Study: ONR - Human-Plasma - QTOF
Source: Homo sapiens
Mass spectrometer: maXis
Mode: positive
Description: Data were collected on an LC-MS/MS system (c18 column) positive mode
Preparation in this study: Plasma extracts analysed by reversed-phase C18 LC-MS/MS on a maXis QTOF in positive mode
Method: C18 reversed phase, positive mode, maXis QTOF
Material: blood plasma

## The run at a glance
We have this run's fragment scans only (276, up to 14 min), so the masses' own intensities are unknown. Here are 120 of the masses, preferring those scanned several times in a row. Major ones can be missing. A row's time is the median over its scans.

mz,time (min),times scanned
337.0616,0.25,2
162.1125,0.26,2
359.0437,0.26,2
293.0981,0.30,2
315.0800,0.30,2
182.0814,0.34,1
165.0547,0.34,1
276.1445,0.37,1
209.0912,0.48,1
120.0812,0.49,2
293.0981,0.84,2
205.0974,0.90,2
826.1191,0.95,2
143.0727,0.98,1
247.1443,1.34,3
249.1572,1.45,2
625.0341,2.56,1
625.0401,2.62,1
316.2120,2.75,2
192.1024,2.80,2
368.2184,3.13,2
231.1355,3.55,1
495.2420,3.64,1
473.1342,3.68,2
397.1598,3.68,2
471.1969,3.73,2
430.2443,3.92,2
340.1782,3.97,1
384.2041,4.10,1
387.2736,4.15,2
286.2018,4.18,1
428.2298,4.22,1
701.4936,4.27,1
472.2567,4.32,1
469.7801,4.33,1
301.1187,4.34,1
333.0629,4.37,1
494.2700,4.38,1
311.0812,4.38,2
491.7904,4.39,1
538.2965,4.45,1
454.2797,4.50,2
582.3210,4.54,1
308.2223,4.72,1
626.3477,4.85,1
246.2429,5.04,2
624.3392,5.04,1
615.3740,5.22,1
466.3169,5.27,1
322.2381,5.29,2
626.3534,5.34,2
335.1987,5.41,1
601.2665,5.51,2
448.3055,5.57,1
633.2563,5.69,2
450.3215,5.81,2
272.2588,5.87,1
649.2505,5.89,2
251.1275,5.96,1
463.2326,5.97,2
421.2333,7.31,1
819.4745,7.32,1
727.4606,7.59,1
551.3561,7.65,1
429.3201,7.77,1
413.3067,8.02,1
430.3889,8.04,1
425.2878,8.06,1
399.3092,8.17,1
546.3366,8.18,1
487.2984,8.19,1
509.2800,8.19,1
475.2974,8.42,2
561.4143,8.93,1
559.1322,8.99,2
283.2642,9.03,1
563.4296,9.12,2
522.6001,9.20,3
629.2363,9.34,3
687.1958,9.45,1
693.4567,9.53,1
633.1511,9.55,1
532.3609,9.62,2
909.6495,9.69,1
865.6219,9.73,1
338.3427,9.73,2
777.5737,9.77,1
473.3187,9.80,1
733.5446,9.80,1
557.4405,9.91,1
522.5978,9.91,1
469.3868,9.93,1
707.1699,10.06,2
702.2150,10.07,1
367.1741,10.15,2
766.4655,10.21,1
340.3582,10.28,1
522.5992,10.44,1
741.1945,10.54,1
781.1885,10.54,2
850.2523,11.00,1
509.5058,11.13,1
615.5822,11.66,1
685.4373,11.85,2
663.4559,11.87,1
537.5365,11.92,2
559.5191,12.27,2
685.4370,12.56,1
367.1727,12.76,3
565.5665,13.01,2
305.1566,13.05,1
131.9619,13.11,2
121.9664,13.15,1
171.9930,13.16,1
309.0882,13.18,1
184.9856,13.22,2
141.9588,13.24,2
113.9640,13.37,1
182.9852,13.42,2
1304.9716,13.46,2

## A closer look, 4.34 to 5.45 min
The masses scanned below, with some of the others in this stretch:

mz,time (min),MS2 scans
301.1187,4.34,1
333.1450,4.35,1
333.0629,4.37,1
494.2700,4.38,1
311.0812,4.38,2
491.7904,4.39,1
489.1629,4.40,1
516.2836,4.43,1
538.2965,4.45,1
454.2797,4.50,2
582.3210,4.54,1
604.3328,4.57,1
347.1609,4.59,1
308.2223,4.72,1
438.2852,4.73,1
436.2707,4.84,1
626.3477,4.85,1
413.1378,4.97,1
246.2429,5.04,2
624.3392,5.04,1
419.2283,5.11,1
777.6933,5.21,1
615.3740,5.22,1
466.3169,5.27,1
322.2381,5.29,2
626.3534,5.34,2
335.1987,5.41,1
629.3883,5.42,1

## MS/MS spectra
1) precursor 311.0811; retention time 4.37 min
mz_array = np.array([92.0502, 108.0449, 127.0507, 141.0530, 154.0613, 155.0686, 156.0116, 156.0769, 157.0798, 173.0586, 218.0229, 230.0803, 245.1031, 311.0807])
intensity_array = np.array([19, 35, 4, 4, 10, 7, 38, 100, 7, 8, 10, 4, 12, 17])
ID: Likely Sulfadimethoxine, COc1cc(NS(=O)(=O)c2ccc(N)cc2)nc(OC)n1 (C12H14N4O4S, [M+H]+). (p = 0.79). Class: Benzene and substituted derivatives.
Possible structures for C12H14N4O4S [M+H]+ (probability):
- Sulfadimethoxine, COc1cc(NS(=O)(=O)c2ccc(N)cc2)nc(OC)n1, p=79%
- sulphamoprine, COc1cc(OC)nc(NS(=O)(=O)c2ccc(N)cc2)n1, p=9%
- Sulfadoxine, COc1ncnc(NS(=O)(=O)c2ccc(N)cc2)c1OC, p=5%
- none of these, p=7%
Peak assignments:
- m/z 92.0502 C6H6N+ (*c1ccc(N)cc1)
- m/z 108.0449 C6H6NO+
- m/z 127.0507 C5H7N2O2+ loss of C7H8N2O2S
- m/z 154.0613 C6H8N3O2+ (*Nc1cc(OC)nc(OC)n1)
- m/z 156.0116 C6H6NO2S+ (*S(=O)(=O)c1ccc(N)cc1)
- m/z 156.0769 C6H10N3O2+ (*Nc1cc(OC)nc(OC)n1)
- m/z 218.0229 C6H8N3O4S+ (*S(=O)(=O)Nc1cc(OC)nc(OC)n1)
- m/z 245.1031 C12H13N4O2+ loss of H2O2S
- m/z 311.0807 precursor

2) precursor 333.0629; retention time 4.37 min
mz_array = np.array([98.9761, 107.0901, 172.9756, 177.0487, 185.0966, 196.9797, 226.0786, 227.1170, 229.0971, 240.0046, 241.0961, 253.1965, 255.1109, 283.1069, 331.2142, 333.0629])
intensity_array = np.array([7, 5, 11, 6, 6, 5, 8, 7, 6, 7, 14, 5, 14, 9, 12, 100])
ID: Appears at about the same time as scan 1, and together they fit one molecule, C12H14N4O4S, as [M+H]+ there and [M+Na]+ here. That would make the ion C12H14N4NaO4S+.

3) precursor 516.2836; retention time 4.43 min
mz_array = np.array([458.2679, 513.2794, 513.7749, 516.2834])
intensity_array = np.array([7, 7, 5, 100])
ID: Ion formula probably C22H46NO10S+. A better scan would help confirm this.

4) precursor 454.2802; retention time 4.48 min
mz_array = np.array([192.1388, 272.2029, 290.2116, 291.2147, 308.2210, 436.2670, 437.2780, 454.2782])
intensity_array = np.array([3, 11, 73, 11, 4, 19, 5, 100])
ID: Likely formula C24H39NO7 ([M+H]+, ion C24H40NO7+). (p = 0.87).
Peak assignments:
- m/z 192.1388 C12H18NO+
- m/z 290.2116 C18H28NO2+ loss of C6H12O5
- m/z 454.2782 precursor

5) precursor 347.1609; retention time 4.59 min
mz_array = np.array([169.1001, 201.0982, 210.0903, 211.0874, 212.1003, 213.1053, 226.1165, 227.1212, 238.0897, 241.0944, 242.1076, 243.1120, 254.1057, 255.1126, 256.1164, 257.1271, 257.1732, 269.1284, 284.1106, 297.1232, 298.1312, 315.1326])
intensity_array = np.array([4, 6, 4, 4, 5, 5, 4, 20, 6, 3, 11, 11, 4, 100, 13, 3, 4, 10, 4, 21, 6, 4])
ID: Likely formula C18H22N2O5 ([M+H]+, ion C18H23N2O5+). A better scan would help confirm this. (p = 0.88).
Peak assignments:
- m/z 211.0874 C13H11N2O+ loss of C5H12O4
- m/z 255.1126 C15H15N2O2+ loss of C3H8O3
- m/z 269.1284 C16H17N2O2+ loss of C2H6O3
- m/z 297.1232 C17H17N2O3+

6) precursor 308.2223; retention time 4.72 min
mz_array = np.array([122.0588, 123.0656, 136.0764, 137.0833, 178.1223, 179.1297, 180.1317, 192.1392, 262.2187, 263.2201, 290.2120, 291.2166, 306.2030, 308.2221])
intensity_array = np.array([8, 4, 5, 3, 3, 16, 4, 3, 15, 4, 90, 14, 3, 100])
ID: Likely formula C18H29NO3 ([M+H]+, ion C18H30NO3+). A better scan would help confirm this. (p = 0.92).
Possible structures for C18H29NO3 [M+H]+ (probability):
- 1-hydroxy-12-(5-hydroxy-6-methylpyridin-2-yl)dodecan-6-one, Cc1nc(CCCCCCC(=O)CCCCCO)ccc1O, p=5%
- 12-(4-hydroxyanilino)dodecanoic acid, O=C(O)CCCCCCCCCCCNc1ccc(O)cc1, p=3%
- O=C(O)CC1(CN2CC3(CCCCC3)CC2=O)CCCCC1, p=3%
- none of these, p=89%
Peak assignments:
- m/z 136.0764 C8H10NO+ loss of C10H20O2
- m/z 290.2120 C18H28NO2+ loss of H2O
- m/z 308.2221 precursor

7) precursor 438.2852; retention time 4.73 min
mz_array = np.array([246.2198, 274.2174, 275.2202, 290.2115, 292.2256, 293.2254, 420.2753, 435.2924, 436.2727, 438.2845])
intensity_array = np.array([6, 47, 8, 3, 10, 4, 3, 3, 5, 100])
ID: Ion formula probably C24H40NO6+. (p = 0.57).
Peak assignments:
- m/z 274.2174 C18H28NO+ loss of C6H12O5
- m/z 290.2115 C18H28NO2+ loss of C6H12O4
- m/z 420.2753 C24H38NO5+ loss of H2O
- m/z 438.2845 precursor

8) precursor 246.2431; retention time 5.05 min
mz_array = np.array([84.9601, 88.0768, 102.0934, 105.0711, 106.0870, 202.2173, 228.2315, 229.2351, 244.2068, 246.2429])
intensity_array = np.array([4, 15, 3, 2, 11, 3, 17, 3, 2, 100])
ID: Composition C14H32NO2+; not identified further. A better scan would help confirm this.

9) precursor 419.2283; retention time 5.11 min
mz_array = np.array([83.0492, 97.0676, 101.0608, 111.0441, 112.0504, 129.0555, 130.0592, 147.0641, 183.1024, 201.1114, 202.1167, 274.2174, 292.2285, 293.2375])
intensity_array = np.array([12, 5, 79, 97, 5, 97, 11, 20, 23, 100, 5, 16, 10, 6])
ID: Small ions: 111.0441 C6H7O2+, 83.0492 C5H7O+.

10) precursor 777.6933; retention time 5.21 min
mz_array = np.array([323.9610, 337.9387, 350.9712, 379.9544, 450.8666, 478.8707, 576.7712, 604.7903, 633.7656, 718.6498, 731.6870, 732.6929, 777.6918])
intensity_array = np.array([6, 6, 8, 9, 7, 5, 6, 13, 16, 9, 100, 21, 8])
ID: Composition C47H94NaO6+; not identified further.

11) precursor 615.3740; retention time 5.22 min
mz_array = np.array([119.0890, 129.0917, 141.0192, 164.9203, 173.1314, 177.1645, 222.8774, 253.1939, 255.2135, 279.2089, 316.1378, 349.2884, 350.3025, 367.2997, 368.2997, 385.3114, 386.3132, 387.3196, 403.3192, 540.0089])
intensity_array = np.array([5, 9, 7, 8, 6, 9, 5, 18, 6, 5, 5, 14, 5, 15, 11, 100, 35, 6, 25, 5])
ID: Composition C32H55O11+; not identified further. A better scan would help confirm this.

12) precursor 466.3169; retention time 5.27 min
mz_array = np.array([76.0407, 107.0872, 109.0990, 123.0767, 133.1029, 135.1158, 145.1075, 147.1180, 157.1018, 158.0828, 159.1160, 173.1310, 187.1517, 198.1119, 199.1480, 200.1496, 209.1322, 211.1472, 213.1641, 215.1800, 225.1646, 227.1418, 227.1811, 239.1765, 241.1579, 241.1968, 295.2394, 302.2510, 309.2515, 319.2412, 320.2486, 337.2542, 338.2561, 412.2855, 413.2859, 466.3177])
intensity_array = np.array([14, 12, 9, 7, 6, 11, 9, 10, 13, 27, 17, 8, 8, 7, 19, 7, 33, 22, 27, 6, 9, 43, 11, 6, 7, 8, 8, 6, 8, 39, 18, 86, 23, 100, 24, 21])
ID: Tentatively glycocholic acid, CC(CCC(=O)NCC(=O)O)C1CCC2C3C(O)CC4CC(O)CCC4(C)C3CC(O)C12C (C26H43NO6, [M+H]+). (p = 0.68). Class: Steroids and steroid derivatives. A better scan would help confirm this.
Possible structures for C26H43NO6 [M+H]+ (probability):
- glycocholic acid, CC(CCC(=O)NCC(=O)O)C1CCC2C3C(O)CC4CC(O)CCC4(C)C3CC(O)C12C, p=68%
- CC(CCC(=O)NCC(=O)O)C1CCC2C3(O)CCC4CC(O)CCC4(C)C3CC(O)C12C, p=5%
- none of these, p=27%
Peak assignments:
- m/z 147.1180 C11H15+
- m/z 157.1018 C12H13+
- m/z 198.1119 C10H16NO3+
- m/z 199.1480 C15H19+
- m/z 209.1322 C16H17+
- m/z 213.1641 C16H21+
- m/z 215.1800 C16H23+
- m/z 225.1646 C17H21+
- m/z 337.2542 C24H33O+
- m/z 412.2855 C26H38NO3+ loss of 3 H2O
- m/z 466.3177 precursor

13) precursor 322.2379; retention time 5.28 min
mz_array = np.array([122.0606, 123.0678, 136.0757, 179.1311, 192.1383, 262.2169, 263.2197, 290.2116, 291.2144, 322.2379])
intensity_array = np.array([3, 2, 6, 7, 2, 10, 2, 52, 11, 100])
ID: Tentatively methyl 12-(5-hydroxy-6-methyl-2-pyridinyl)dodecanoate, COC(=O)CCCCCCCCCCCc1ccc(O)c(C)n1 or a related isomer (C19H31NO3, [M+H]+). (p = 0.51).
Possible structures for C19H31NO3 [M+H]+ (probability):
- methyl 12-(5-hydroxy-6-methyl-2-pyridinyl)dodecanoate, COC(=O)CCCCCCCCCCCc1ccc(O)c(C)n1, p=27%
- none of these, p=73%
Peak assignments:
- m/z 122.0606 C7H8NO+
- m/z 136.0757 C8H10NO+ loss of C11H22O2
- m/z 179.1311 C11H17NO+•
- m/z 262.2169 C17H28NO+ loss of C2H4O2
- m/z 290.2116 C18H28NO2+ loss of CH4O
- m/z 322.2379 precursor

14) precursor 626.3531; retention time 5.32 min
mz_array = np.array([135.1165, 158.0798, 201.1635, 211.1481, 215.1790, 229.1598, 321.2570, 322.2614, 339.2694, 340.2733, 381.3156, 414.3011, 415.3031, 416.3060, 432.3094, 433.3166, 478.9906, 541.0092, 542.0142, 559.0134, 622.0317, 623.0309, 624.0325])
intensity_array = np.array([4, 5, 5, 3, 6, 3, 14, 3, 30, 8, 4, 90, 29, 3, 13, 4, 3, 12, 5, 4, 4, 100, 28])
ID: Likely formula C32H51NO11 ([M+H]+, ion C32H52NO11+).

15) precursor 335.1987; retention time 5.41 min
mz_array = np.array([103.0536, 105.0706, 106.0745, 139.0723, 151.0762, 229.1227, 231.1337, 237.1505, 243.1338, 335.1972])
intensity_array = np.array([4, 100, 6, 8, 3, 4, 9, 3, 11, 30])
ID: Likely formula C19H22N6 ([M+H]+, ion C19H23N6+). A better scan would help confirm this. (p = 0.81).
Peak assignments:
- m/z 105.0706 C8H9+
- m/z 335.1972 precursor

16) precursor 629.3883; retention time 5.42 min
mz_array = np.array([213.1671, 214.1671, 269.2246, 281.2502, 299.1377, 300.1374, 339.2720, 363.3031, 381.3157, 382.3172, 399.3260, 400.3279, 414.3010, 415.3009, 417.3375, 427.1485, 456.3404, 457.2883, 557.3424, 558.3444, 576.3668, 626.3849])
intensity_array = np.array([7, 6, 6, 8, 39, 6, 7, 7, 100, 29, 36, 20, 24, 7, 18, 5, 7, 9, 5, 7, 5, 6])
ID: Composition C33H57O11+; not identified further. A better scan would help confirm this. Much of the strong signal is not assigned to this ion.

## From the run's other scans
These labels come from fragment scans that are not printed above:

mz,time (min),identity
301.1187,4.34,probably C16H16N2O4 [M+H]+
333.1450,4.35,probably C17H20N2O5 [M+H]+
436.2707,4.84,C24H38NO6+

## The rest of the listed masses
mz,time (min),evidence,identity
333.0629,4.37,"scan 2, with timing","probably [M+Na]+ of the molecule that gives 311.0812 (likely Sulfadimethoxine), often an added standard"
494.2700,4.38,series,"probably an ethoxylated polymer, in a series 44.026 Da apart in neutral mass"
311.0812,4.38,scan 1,"likely Sulfadimethoxine, C12H14N4O4S [M+H]+, often an added standard"
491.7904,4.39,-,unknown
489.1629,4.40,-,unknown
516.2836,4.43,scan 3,"tentatively C22H46NO10S+, in a PEG-type series, so probably a contaminant"
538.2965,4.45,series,"probably an ethoxylated polymer, in a series 44.026 Da apart in neutral mass"
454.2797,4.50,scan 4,probably C24H39NO7 [M+H]+
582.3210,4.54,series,"probably an ethoxylated polymer, in a series 44.026 Da apart in neutral mass"
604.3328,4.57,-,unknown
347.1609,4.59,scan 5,probably C18H22N2O5 [M+H]+
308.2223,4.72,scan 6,probably C18H29NO3 [M+H]+
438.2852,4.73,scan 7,tentatively C24H40NO6+
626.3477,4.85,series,"probably an ethoxylated polymer, in a series 44.026 Da apart in neutral mass"
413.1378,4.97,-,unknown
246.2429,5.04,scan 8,probably C14H32NO2+
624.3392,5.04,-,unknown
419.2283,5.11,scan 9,unknown
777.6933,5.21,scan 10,probably C47H94NaO6+
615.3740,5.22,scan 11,probably C32H55O11+
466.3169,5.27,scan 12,"tentatively glycocholic acid, C26H43NO6 [M+H]+"
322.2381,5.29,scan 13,"tentatively methyl 12-(5-hydroxy-6-methyl-2-pyridinyl)dodecanoate or an isomer, C19H31NO3 [M+H]+"
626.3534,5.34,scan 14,probably C32H51NO11 [M+H]+
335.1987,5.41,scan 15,probably C19H22N6 [M+H]+
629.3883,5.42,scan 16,probably C33H57O11+ (the spectrum may be mixed)

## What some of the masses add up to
- At 4.38 min, 2 masses probably come from one molecule, likely Sulfadimethoxine (C12H14N4O4S), often an added standard: 311.0812 [M+H]+ and 333.0629 [M+Na]+.